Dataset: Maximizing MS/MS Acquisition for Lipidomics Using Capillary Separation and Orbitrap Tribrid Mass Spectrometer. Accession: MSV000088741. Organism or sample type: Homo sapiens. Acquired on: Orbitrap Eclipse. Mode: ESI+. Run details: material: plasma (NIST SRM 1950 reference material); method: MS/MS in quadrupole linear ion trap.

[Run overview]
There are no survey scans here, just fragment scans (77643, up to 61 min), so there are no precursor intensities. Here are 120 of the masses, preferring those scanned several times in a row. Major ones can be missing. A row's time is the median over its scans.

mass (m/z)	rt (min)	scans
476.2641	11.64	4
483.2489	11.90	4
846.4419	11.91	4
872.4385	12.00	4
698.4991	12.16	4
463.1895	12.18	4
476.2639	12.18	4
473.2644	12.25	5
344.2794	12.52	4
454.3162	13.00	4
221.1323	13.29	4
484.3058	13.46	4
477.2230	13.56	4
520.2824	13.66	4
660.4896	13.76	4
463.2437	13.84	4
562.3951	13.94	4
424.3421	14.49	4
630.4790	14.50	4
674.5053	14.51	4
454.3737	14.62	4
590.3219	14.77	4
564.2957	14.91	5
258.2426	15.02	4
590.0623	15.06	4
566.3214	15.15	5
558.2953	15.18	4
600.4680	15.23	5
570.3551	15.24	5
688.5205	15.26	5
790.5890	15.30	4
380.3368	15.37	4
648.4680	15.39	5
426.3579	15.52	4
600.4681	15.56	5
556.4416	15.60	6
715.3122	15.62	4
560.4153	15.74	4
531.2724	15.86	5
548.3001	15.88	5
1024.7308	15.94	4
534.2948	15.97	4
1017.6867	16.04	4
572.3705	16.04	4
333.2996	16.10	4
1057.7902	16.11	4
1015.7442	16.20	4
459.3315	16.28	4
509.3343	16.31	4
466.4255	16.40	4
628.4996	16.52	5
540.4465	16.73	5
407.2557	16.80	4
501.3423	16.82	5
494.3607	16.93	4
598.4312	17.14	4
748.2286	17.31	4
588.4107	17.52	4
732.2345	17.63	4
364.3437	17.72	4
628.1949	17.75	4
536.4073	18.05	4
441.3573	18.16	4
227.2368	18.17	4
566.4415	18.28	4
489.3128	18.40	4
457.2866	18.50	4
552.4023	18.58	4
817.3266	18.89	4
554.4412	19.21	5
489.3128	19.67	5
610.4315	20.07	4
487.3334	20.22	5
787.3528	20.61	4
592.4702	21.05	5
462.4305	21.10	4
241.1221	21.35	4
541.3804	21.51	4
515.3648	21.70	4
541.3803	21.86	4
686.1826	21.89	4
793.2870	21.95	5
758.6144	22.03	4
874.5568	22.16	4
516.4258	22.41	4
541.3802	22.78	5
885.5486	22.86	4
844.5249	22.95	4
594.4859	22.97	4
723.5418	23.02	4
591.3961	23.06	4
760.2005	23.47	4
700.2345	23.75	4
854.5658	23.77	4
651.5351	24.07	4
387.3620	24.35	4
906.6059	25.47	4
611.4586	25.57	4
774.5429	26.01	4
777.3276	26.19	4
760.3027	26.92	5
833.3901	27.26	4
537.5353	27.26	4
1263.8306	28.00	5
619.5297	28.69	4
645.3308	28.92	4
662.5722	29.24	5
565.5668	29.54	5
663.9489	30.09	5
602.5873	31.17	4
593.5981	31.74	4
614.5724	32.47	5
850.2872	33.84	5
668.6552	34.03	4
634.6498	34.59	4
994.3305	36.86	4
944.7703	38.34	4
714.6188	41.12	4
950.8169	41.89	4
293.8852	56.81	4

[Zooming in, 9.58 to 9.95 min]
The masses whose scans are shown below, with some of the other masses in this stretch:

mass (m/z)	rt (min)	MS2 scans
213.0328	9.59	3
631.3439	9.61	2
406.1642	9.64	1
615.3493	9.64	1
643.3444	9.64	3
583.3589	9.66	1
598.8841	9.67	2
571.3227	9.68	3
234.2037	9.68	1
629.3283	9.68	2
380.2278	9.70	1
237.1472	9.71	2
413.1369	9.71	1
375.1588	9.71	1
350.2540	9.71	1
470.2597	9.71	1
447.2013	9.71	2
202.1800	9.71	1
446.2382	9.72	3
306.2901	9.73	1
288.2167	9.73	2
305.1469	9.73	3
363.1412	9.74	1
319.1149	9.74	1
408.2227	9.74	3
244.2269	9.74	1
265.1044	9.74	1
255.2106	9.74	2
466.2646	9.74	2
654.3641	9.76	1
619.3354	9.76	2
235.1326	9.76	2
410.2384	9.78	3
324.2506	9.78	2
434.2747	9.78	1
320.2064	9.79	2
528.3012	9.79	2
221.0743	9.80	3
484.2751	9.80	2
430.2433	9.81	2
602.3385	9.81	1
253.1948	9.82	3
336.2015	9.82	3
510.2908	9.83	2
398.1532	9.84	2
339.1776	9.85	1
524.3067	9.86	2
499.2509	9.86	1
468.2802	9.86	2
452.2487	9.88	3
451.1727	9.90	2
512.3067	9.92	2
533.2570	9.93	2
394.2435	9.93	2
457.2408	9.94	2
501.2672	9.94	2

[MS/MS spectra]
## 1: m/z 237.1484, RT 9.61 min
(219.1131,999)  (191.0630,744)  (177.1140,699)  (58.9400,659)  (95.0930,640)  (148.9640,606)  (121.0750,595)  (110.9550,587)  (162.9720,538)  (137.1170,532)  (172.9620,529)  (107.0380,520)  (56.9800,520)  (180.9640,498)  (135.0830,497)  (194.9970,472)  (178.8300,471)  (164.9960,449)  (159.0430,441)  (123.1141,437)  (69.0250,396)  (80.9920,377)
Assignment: Unassigned.

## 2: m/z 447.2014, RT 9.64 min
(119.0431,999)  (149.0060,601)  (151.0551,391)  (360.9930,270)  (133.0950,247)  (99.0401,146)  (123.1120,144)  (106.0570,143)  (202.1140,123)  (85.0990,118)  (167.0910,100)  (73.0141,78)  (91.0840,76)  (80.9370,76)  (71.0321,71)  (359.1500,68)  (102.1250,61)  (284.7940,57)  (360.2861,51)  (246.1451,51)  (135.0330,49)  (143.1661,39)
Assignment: Tentative composition C24H31O8+. A better scan would help confirm this. Some main peaks are unassigned, so the spectrum may be mixed.

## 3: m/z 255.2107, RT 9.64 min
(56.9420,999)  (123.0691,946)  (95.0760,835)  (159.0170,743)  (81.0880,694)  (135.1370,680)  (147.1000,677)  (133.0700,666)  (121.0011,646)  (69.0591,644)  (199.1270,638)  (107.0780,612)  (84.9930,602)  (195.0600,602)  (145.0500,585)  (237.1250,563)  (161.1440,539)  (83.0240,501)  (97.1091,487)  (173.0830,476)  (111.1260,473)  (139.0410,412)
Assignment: Not annotated.

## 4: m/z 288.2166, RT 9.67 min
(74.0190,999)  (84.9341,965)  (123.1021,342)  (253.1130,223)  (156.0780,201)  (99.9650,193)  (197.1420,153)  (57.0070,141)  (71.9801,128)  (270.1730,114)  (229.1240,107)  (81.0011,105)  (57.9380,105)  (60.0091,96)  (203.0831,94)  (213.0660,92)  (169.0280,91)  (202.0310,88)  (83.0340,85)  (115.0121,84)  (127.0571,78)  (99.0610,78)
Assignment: Tentative composition C15H30NO4+. Some main peaks are unassigned, so the spectrum may be mixed.

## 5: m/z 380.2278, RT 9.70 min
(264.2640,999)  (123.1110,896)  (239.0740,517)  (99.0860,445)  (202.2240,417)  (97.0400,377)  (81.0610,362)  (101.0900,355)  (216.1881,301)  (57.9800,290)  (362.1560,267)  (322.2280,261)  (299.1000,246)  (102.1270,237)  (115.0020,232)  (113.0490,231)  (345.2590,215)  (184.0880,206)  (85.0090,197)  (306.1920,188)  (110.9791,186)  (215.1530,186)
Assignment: Not annotated.

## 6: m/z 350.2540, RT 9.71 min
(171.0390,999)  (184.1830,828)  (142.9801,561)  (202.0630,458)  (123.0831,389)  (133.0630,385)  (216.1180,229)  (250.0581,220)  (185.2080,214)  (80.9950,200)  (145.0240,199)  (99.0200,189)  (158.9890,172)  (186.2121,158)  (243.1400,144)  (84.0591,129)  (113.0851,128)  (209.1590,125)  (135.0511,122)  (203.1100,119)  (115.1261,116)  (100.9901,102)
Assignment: Unknown.

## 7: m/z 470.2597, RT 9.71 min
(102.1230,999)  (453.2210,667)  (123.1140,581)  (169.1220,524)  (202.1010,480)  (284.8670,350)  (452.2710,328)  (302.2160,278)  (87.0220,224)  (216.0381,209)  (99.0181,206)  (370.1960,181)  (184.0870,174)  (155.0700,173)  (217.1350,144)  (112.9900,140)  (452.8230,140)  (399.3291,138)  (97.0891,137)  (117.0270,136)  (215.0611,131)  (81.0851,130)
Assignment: Not annotated.

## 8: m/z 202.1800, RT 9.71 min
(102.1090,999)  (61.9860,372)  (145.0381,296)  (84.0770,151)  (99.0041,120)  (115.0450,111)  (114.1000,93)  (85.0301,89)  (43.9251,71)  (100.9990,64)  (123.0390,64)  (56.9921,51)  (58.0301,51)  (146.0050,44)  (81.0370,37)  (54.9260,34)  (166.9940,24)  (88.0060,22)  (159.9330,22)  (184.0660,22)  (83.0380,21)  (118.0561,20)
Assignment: Tentative composition C11H24NO2+. Some main peaks are unassigned, so the spectrum may be mixed.

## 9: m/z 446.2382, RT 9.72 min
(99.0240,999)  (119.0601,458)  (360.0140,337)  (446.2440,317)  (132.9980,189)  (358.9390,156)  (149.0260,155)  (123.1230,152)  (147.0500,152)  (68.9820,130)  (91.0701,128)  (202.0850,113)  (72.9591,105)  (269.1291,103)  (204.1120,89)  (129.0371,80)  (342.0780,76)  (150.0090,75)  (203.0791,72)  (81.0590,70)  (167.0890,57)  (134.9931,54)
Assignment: Tentative composition C21H36NO9+. A better scan would help confirm this. Some main peaks are unassigned, so the spectrum may be mixed.

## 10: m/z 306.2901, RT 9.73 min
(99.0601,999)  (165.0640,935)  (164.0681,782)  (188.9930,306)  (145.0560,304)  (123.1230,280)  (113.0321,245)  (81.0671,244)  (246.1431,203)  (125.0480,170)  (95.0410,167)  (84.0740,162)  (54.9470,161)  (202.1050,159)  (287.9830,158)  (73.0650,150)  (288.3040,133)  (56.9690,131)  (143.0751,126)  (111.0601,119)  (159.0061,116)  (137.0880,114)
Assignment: Not annotated.

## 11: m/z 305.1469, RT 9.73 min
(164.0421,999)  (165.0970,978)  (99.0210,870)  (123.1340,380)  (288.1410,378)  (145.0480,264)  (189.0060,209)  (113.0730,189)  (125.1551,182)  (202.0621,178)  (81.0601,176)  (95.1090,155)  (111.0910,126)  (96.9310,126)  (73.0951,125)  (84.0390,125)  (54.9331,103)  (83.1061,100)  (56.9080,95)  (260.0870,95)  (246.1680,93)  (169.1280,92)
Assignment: The ion is C14H22N2NaO4+. A better scan would help confirm this. Some main peaks are unassigned, so the spectrum may be mixed.

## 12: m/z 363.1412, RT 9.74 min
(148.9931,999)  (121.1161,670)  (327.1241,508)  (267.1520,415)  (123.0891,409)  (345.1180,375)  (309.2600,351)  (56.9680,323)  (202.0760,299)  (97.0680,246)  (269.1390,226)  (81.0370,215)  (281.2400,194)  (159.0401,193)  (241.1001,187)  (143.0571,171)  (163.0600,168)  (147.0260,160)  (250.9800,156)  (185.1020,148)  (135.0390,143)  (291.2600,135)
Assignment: Tentative composition C17H24NaO7+. This ion alone may not settle the call. Some main peaks are unassigned, so the spectrum may be mixed.

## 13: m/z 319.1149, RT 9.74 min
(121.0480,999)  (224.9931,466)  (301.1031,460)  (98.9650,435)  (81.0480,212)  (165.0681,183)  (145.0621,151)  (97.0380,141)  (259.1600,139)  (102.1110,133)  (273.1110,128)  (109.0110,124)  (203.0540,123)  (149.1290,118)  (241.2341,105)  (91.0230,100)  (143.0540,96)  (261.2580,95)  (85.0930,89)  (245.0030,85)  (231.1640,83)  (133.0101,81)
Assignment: Tentative composition C15H20NaO6+.

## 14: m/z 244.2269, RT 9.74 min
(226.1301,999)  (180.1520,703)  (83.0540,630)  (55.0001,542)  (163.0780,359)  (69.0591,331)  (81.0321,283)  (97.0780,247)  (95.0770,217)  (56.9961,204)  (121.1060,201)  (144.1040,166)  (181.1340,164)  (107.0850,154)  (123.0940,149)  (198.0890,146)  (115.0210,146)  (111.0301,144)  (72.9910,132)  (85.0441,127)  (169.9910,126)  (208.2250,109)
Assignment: Tentative composition C14H30NO2+. Some main peaks are unassigned, so the spectrum may be mixed.

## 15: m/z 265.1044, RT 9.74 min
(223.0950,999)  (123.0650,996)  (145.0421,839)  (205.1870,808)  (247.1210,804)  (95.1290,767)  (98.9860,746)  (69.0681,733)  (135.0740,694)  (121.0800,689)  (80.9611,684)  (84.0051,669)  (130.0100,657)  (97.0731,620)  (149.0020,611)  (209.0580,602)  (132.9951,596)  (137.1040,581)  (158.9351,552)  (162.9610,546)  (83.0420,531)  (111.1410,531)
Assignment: No confident match or formula.

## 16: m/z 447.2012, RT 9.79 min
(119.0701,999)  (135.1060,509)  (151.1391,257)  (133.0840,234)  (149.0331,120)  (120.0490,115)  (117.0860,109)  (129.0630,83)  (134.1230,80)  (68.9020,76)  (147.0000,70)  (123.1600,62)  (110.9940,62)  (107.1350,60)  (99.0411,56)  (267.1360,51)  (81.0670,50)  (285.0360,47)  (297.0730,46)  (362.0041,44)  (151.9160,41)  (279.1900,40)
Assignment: The ion is C24H31O8+. A better scan would help confirm this. Some main peaks are unassigned, so the spectrum may be mixed.

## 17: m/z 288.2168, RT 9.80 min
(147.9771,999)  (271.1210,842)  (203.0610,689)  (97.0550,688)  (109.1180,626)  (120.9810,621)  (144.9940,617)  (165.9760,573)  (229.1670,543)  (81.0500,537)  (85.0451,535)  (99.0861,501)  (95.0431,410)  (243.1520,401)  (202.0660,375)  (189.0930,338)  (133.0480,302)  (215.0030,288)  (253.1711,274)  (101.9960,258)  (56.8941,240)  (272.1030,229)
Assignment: Tentative composition C15H30NO4+. Some main peaks are unassigned, so the spectrum may be mixed.

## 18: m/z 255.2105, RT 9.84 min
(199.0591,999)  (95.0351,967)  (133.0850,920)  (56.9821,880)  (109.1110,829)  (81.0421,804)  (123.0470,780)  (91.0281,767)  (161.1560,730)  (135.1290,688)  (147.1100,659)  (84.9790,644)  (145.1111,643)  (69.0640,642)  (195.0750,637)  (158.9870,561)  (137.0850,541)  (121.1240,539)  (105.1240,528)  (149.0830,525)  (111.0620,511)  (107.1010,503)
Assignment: No annotation.

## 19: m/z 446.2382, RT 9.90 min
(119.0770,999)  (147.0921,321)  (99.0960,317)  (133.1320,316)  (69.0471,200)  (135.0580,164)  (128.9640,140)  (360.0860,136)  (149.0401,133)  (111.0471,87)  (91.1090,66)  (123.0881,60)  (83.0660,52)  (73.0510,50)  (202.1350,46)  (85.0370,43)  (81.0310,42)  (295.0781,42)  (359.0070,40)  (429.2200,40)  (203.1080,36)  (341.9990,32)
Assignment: Tentative composition C21H36NO9+. A better scan would help confirm this. Some main peaks are unassigned, so the spectrum may be mixed.

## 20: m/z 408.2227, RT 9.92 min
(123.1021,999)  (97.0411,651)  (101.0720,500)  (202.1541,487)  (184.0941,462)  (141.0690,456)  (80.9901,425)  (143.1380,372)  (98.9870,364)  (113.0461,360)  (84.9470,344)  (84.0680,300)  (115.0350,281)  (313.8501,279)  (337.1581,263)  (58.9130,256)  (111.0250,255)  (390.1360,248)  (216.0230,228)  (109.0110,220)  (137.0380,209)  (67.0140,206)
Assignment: No annotation.

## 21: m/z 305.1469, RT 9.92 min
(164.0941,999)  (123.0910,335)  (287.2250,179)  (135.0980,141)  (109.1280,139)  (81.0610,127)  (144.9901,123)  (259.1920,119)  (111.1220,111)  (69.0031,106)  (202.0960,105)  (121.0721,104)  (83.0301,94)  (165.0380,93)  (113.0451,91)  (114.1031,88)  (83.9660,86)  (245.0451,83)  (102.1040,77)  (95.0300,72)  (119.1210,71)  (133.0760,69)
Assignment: Tentative composition C14H22N2NaO4+. A better scan would help confirm this. Confidence 0.89.
Peaks: 202.0960: C11H15NaO2+•; 164.0941: C9H12N2O+•; 133.0760: C8H9N2+; 123.0910: C7H11N2+

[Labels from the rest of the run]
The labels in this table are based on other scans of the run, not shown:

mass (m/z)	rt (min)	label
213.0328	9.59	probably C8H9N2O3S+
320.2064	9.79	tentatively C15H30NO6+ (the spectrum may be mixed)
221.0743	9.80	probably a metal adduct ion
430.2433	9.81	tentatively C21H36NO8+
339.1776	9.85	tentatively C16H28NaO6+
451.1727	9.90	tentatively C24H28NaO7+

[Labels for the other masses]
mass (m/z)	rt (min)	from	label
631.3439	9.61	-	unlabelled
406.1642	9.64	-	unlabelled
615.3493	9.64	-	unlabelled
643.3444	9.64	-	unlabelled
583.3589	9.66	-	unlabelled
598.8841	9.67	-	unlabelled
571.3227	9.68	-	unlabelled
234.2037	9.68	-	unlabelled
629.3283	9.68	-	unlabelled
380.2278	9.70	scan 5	unlabelled
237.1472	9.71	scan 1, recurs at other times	unlabelled (perhaps background, or a peak's tail)
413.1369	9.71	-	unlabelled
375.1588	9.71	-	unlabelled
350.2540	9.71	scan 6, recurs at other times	unlabelled (perhaps background, or a peak's tail)
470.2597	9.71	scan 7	unlabelled
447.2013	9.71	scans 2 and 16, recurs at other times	tentatively C24H31O8+ (the spectrum may be mixed) (perhaps background, or a peak's tail)
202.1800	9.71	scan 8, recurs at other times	tentatively C11H24NO2+ (the spectrum may be mixed) (perhaps background, or a peak's tail)
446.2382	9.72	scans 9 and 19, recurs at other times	tentatively C21H36NO9+ (the spectrum may be mixed) (perhaps background, or a peak's tail)
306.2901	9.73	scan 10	unlabelled
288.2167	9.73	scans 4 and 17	tentatively C15H30NO4+ (the spectrum may be mixed)
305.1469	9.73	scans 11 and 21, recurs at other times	probably C14H22N2NaO4+ (the spectrum may be mixed) (perhaps background, or a peak's tail)
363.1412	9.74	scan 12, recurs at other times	tentatively C17H24NaO7+ (the spectrum may be mixed) (perhaps background, or a peak's tail)
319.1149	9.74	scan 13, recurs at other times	tentatively C15H20NaO6+ (perhaps background, or a peak's tail)
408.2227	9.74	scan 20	unlabelled
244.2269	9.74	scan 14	tentatively C14H30NO2+ (the spectrum may be mixed)
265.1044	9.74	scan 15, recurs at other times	unlabelled (perhaps background, or a peak's tail)
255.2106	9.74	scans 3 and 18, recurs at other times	unlabelled (perhaps background, or a peak's tail)
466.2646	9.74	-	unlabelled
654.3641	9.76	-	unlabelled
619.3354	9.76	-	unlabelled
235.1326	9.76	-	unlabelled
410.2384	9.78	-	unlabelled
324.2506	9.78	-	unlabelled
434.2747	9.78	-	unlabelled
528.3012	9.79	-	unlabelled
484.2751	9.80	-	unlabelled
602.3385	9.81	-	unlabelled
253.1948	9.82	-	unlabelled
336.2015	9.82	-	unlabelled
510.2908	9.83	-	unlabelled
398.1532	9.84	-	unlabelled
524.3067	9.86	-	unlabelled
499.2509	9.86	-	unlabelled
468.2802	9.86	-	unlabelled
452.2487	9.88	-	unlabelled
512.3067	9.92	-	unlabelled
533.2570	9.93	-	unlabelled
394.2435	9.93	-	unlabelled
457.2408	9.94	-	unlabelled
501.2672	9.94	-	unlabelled